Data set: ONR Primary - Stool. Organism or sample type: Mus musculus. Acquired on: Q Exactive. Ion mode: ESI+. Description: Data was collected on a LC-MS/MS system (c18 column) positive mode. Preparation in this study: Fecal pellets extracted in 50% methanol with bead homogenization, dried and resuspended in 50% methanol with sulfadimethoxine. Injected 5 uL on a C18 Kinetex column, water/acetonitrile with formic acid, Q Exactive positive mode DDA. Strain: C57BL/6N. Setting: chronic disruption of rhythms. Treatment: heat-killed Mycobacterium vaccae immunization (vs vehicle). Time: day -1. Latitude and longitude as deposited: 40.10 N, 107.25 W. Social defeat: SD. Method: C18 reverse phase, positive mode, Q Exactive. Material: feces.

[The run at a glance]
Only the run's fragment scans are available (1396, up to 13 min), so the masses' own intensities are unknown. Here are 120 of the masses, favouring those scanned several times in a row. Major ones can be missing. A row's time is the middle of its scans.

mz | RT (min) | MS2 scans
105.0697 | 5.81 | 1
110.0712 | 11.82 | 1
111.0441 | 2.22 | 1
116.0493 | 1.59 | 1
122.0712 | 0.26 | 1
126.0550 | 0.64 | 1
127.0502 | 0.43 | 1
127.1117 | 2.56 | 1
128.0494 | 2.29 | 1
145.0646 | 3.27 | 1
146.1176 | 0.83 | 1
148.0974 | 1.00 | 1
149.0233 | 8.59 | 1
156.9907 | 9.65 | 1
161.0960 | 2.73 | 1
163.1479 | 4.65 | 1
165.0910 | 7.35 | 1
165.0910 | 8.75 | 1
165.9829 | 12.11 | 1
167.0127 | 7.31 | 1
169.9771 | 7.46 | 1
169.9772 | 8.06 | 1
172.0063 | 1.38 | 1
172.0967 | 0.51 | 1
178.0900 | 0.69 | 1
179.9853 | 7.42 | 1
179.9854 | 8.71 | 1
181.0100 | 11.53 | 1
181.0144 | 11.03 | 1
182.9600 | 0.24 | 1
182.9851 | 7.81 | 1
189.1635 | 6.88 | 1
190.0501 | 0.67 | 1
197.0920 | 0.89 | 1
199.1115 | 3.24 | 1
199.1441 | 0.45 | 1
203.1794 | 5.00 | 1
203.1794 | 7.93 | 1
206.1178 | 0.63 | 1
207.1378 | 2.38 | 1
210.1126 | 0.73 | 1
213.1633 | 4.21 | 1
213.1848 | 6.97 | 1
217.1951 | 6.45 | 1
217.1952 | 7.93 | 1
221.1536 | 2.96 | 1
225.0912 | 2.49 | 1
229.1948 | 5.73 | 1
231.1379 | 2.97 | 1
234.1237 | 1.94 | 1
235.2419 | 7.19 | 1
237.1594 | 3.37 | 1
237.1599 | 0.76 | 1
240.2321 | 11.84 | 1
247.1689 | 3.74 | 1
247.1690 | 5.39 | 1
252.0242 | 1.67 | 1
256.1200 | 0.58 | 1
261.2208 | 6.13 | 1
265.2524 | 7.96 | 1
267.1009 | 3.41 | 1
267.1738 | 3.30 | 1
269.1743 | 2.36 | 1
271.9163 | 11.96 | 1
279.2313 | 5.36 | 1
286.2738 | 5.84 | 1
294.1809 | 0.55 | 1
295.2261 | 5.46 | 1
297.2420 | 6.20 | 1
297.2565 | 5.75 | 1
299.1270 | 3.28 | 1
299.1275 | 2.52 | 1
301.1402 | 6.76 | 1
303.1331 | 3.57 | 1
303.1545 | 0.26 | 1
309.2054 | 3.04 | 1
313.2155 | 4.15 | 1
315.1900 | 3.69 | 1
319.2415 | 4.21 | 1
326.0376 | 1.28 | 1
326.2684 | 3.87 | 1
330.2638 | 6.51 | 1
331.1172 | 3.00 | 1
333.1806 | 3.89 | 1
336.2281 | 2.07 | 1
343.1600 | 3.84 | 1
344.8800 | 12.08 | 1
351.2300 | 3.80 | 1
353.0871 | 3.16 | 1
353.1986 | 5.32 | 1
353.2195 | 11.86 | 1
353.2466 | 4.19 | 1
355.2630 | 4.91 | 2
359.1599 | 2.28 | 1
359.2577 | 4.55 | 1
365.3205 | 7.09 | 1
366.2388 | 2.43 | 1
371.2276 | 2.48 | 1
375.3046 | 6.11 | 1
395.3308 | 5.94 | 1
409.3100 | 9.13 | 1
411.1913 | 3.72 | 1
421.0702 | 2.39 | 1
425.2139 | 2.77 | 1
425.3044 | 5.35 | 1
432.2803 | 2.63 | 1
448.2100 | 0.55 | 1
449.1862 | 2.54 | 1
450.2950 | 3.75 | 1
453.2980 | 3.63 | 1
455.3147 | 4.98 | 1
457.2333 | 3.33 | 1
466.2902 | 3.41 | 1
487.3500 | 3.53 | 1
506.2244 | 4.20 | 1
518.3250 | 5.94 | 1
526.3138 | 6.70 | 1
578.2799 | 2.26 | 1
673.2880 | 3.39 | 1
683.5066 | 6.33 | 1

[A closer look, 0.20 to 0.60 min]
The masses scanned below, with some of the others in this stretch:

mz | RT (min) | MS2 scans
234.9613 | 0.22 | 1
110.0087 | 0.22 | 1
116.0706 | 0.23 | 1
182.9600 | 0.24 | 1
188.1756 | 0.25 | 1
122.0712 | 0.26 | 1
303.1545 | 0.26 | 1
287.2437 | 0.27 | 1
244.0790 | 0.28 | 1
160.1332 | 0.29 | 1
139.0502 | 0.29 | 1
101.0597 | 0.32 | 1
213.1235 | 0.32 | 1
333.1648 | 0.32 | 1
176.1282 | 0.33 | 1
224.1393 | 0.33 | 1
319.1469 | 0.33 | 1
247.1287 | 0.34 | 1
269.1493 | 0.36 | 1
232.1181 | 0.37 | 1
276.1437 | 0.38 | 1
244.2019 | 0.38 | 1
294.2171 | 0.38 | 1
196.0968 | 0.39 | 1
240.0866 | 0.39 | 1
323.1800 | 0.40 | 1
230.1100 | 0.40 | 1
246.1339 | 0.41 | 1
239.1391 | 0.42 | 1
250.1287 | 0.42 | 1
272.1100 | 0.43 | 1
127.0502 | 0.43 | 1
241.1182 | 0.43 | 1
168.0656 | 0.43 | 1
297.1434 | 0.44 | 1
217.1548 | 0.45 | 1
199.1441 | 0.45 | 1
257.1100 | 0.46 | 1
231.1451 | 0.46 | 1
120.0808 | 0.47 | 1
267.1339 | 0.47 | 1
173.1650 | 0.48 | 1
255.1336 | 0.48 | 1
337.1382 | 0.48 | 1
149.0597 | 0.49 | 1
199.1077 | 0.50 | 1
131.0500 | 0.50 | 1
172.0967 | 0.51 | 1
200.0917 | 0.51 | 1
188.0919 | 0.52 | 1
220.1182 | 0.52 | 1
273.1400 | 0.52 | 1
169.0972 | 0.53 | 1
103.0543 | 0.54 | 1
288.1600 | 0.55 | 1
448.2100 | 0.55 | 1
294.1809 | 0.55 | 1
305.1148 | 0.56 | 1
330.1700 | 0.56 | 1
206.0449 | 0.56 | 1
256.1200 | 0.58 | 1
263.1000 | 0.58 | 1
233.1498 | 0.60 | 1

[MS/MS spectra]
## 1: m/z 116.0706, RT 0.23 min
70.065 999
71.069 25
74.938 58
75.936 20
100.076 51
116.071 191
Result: C5H9NO2, seen as [M+H]+; assigned to Proline, O=C(O)C1CCCN1. Likely class: Carboxylic acids and derivatives.
Structure candidates for C5H9NO2 [M+H]+, most likely first: Proline, O=C(O)C1CCCN1 94%; none of these 6%

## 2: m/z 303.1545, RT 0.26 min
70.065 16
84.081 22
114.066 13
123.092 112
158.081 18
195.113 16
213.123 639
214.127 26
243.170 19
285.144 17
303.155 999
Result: Assigned ions: 213.123 C10H17N2O3+, 123.092 C7H11N2+. Ion C13H23N2O6+, likely [M+H]+ of C13H22N2O6; structure open.
Structure candidates for C13H22N2O6 [M+H]+, most likely first: Palythinol, COC1=C(NC(C)CO)CC(O)(CO)CC1=NCC(=O)O 16%; COC1=C(NCCO)CC(O)(CO)CC1=[N+](C)CC(=O)[O-] 6%; none of these 78%

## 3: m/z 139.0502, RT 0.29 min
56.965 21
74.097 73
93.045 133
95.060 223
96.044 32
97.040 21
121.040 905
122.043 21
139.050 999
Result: Neutral losses: H2O (water) to 121.040, CO2 (carbon dioxide) to 95.060. Putatively Urocanic acid (C6H6N2O2, [M+H]+): O=C(O)C=Cc1c[nH]cn1 Regioisomers cannot be ruled out by MS2.

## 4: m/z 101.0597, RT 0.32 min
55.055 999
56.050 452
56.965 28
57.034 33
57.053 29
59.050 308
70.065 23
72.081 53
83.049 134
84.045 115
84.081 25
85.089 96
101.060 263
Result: Fragment formulas: 83.049 C5H7O+, 59.050 C3H7O+, 55.055 C4H7+. Ion C5H9O2+, likely [M+H]+ of C5H8O2; structure open.
Structure candidates for C5H8O2 [M+H]+, most likely first: 5-valerolactone, O=C1CCCCO1 24%; 4-pentenoic acid, C=CCCC(=O)O 5%; Gamma-Valerolactone, CC1CCC(=O)O1 5%; Glutaraldehyde, O=CCCCC=O 3%; none of these 63%

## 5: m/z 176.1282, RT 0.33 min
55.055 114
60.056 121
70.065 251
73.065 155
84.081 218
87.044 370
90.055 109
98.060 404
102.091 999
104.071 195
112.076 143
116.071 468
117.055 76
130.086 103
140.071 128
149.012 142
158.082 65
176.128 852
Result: Peaks explained: 116.071 C5H10NO2+, 102.091 C5H12NO+, 98.060 C5H8NO+. Ion C8H18NO3+, likely [M+H]+ of C8H17NO3; structure open.
Structure candidates for C8H17NO3 [M+H]+, most likely first: 3-(4-hydroxybutylamino)-2-methylpropanoic acid, CC(CNCCCCO)C(=O)O 7%; 4-(4-hydroxybutylamino)butanoic acid, O=C(O)CCCNCCCCO 5%; none of these 88%

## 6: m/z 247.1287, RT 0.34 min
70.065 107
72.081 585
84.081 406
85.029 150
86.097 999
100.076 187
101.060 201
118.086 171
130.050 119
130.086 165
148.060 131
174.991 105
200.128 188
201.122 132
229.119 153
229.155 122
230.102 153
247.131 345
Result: Assigned product ions: 118.086 C5H12NO2+, 101.060 C5H9O2+, 100.076 C5H10NO+, 86.097 C5H12N+, 84.081 C5H10N+, 72.081 C4H10N+. Ion C10H19N2O5+, likely [M+H]+ of C10H18N2O5; structure open.

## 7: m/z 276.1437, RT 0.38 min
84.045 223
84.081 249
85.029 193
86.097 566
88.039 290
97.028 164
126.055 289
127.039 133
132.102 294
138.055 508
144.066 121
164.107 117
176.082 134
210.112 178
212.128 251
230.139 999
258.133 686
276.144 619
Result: Fragment formulas: 258.133 C12H20NO5+, 230.139 C11H20NO4+, 138.055 C7H8NO2+, 132.102 C6H14NO2+, 88.039 C3H6NO2+, 86.097 C5H12N+. Composition C12H22NO6+; not identified further. Likely class: Carboxylic acids and derivatives.
Structure candidates for C12H23NO7 [M+H-H2O]+, most likely first: CC(C)CC(NC(C=O)C(O)C(O)C(O)CO)C(=O)O 25%; CC(C)CC(NCC(=O)C(O)C(O)C(O)CO)C(=O)O 6%; none of these 69%

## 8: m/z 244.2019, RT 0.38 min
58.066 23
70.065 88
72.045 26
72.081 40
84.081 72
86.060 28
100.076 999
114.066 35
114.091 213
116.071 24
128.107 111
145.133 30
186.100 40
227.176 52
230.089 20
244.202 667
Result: Ion C12H26N3O2+, likely [M+H]+ of C12H25N3O2; structure open. Likely class: Carboxylic acids and derivatives.
Structure candidates for C12H25N3O2 [M+H]+, most likely first: CCC(=O)NCCCCNCCCNC(C)=O (in silico) 17%; CCC(=O)NCCCNCCCCNC(C)=O (in silico) 4%; none of these 79%

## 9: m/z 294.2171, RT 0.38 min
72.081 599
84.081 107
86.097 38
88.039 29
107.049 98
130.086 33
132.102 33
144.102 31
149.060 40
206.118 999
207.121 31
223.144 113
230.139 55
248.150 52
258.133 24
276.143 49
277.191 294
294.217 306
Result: Fragment formulas: 277.191 C16H25N2O2+, 206.118 C12H16NO2+, 72.081 C4H10N+. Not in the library, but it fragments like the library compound (NCCCCNCCCNC(=O)C=Cc1ccccc1) offset by +18.0106 = +H2O. That gives C16H28N3O2+. The formula is firmer than the structure.

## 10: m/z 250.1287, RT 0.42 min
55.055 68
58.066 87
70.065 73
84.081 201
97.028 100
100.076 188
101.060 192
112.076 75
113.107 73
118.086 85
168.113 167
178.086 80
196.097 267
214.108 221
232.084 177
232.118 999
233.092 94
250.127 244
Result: Assigned product ions: 232.118 C10H18NO5+, 214.108 C10H16NO4+, 196.097 C10H14NO3+, 84.081 C5H10N+. Ion C10H20NO6+, likely [M+H]+ of C10H19NO6; structure open.
Structure candidates for C10H19NO6 [M+H]+, most likely first: O=C(O)CCCCNCC1(O)OCC(O)C1O 22%; O=C(O)CCCCNCC(=O)C(O)C(O)CO (in silico) 7%; none of these 71%

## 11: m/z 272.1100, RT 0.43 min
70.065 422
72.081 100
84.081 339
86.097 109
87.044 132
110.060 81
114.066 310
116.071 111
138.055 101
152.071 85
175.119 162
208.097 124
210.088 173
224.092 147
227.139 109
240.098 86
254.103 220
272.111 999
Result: Elutes with scan 10, and the two masses fit one molecule, C10H19NO6, as [M+H]+ there and [M+Na]+ here. So this ion is probably C10H19NNaO6+.

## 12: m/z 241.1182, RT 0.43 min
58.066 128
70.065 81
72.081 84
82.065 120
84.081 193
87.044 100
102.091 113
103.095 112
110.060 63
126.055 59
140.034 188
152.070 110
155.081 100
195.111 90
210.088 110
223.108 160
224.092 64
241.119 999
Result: Fragments: 140.034 C6H6NO3+, 84.081 C5H10N+. Composition C11H17N2O4+; not identified further.

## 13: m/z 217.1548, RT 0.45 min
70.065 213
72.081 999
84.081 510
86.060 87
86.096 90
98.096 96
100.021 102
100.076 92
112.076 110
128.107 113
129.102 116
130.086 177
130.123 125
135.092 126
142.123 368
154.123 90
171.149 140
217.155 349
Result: Fragments: 84.081 C5H10N+, 72.081 C4H10N+. Ion C10H21N2O3+, likely [M+H]+ of C10H20N2O3; structure open. Likely class: Carboxylic acids and derivatives.

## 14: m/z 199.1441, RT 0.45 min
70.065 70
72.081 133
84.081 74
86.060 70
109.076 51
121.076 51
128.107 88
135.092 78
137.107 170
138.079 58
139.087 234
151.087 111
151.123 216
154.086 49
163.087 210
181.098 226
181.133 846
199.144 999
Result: Fragments: 181.133 C10H17N2O+, 151.123 C9H15N2+, 151.087 C8H11N2O+, 139.087 C7H11N2O+, 137.107 C8H13N2+, 72.081 C4H10N+. Composition C10H19N2O2+; not identified further.

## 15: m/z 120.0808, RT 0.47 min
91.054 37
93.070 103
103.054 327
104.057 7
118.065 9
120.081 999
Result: Peaks explained: 103.054 C8H7+, 93.070 C7H9+, 91.054 C7H7+. Composition C8H10N+; not identified further.

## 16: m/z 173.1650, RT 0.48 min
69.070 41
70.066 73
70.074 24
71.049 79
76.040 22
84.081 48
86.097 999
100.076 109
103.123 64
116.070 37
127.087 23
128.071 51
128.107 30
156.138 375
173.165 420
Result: Fragments: 156.138 C9H18NO+, 103.123 C5H15N2+, 100.076 C5H10NO+, 86.097 C5H12N+, 71.049 C4H7O+, 70.066 C4H8N+. Ion C9H21N2O+, likely [M+H]+ of C9H20N2O; structure open.
Structure candidates for C9H20N2O [M+H]+, most likely first: N-(5-aminopentyl)butanamide, CCCC(=O)NCCCCCN (in silico) 11%; N-(5-aminopentyl)-2-methylpropanamide, CC(C)C(=O)NCCCCCN 5%; none of these 84%

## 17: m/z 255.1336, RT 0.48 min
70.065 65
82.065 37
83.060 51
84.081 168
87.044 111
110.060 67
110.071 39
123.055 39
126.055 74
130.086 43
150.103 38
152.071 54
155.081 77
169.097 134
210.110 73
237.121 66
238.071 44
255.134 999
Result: Fragment formulas: 169.097 C8H13N2O2+, 155.081 C7H11N2O2+, 87.044 C4H7O2+, 84.081 C5H10N+. Tentative composition C12H19N2O4+.

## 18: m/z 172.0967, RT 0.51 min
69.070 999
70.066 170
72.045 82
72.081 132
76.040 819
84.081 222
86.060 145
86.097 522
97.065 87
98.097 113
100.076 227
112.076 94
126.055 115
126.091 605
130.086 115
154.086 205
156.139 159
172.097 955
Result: Fragments: 126.091 C7H12NO+, 76.040 C2H6NO2+, 69.070 C5H9+. Ion C8H14NO3+, likely [M+H]+ of C8H13NO3; structure open.

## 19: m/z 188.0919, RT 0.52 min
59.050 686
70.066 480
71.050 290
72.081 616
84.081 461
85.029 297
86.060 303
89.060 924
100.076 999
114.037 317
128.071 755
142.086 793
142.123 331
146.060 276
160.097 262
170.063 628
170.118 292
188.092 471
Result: Assigned ions: 142.086 C7H12NO2+, 128.071 C6H10NO2+, 100.076 C5H10NO+, 89.060 C4H9O2+. Ion C8H14NO4+, likely [M+H]+ of C8H13NO4; structure open.

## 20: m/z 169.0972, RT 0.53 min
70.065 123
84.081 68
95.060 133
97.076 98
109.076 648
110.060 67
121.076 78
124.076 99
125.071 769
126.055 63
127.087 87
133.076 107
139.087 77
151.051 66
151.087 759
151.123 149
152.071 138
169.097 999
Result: Fragments: 151.087 C8H11N2O+, 125.071 C6H9N2O+. Composition C8H13N2O2+; not identified further.

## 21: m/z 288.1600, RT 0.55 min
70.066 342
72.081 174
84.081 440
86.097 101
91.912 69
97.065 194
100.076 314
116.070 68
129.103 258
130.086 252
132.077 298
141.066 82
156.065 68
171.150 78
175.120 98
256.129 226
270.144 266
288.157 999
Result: Fragments with one fitting formula: 130.086 C6H12NO2+, 129.103 C6H13N2O+, 100.076 C5H10NO+, 84.081 C5H10N+, 70.066 C4H8N+. Possible markers: 84.081 (lysine or pipecolate immonium), 70.066 (proline immonium). Candidate ion formulas, none certain: C17H22NO3+ 0.25.

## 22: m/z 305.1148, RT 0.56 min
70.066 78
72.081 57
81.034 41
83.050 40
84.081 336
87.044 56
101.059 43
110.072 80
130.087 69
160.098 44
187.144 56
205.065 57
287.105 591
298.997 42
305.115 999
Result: Losses from the precursor: H2O to 287.105. Fragments with one fitting formula: 130.087 C6H12NO2+, 87.044 C4H7O2+, 84.081 C5H10N+, 72.081 C4H10N+, 70.066 C4H8N+. Possible markers: 84.081 (lysine or pipecolate immonium).

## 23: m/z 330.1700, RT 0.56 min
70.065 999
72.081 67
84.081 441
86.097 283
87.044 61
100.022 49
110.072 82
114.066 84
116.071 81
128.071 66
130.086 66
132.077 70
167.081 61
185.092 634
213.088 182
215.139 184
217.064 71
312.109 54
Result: Fragments with one fitting formula: 116.071 C5H10NO2+, 114.066 C4H8N3O+, 86.097 C5H12N+, 84.081 C5H10N+, 70.065 C4H8N+. Possible markers: 86.097 (leucine or isoleucine immonium), 84.081 (lysine or pipecolate immonium), 70.065 (proline immonium).

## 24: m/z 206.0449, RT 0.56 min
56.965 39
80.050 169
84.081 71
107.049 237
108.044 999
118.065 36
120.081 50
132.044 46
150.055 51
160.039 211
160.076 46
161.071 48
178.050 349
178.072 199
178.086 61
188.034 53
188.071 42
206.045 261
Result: Fragments: 178.050 C9H8NO3+, 108.044 C6H6NO+, 107.049 C7H7O+. Tentative composition C10H8NO4+.
Structure candidates for C10H7NO4 [M+H]+, most likely first: xanthurenic acid, O=C(O)c1cc(O)c2cccc(O)c2n1 41%; none of these 59%

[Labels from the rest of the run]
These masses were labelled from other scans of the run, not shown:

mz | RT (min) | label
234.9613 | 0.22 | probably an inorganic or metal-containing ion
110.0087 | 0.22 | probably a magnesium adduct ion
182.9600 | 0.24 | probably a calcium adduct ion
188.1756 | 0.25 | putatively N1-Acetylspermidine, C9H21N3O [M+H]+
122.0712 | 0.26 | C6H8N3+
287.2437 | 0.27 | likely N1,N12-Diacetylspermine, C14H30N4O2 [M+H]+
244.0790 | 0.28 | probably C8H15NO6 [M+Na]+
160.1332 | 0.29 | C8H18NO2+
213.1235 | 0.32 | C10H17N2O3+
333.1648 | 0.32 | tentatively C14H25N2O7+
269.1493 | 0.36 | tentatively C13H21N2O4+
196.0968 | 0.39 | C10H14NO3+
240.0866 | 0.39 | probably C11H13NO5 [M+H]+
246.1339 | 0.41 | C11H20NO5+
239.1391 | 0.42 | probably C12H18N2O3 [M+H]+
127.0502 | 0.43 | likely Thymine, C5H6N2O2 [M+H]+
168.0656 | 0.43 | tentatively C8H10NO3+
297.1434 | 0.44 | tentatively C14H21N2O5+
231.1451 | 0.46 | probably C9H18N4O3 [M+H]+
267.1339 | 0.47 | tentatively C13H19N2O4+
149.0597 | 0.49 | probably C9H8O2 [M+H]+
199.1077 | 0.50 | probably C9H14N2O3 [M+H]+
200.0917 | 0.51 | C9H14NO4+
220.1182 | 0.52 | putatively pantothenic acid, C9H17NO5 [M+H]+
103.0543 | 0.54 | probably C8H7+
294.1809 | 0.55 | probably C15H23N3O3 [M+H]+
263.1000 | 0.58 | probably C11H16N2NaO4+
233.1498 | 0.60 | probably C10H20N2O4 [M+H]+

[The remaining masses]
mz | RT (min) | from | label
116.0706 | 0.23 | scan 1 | Proline, C5H9NO2 [M+H]+
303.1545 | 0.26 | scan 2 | probably C13H22N2O6 [M+H]+
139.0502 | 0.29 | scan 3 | putatively Urocanic acid, C6H6N2O2 [M+H]+
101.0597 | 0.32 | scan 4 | probably C5H8O2 [M+H]+
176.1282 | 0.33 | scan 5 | probably C8H17NO3 [M+H]+
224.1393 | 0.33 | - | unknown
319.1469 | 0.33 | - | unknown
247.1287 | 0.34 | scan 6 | probably C10H18N2O5 [M+H]+
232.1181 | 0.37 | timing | probably [M+H-H2O]+ of the molecule that gives 250.1287 (C10H19NO6)
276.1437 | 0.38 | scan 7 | C12H22NO6+
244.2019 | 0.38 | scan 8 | probably C12H25N3O2 [M+H]+
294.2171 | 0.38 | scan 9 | C16H28N3O2+
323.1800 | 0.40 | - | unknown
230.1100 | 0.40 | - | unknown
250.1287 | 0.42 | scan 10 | probably C10H19NO6 [M+H]+
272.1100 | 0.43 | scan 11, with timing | probably [M+Na]+ of the molecule that gives 250.1287 (C10H19NO6)
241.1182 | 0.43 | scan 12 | C11H17N2O4+
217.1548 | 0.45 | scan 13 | probably C10H20N2O3 [M+H]+
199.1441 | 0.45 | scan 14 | C10H19N2O2+
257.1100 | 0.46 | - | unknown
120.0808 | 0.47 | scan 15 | C8H10N+
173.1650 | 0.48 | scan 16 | probably C9H20N2O [M+H]+
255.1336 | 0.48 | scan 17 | tentatively C12H19N2O4+
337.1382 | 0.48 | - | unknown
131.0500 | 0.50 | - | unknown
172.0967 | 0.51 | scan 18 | probably C8H13NO3 [M+H]+
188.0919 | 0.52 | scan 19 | probably C8H13NO4 [M+H]+
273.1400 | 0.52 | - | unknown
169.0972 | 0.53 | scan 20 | C8H13N2O2+
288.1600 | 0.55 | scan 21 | unknown
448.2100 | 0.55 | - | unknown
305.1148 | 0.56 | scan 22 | unknown
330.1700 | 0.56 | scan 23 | unknown
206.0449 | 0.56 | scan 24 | tentatively C10H8NO4+
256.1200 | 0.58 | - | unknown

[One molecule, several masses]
- At 0.42 min, 3 masses probably come from one molecule, C10H19NO6: 250.1287 [M+H]+, 272.1100 [M+Na]+ and 232.1181 [M+H-H2O]+.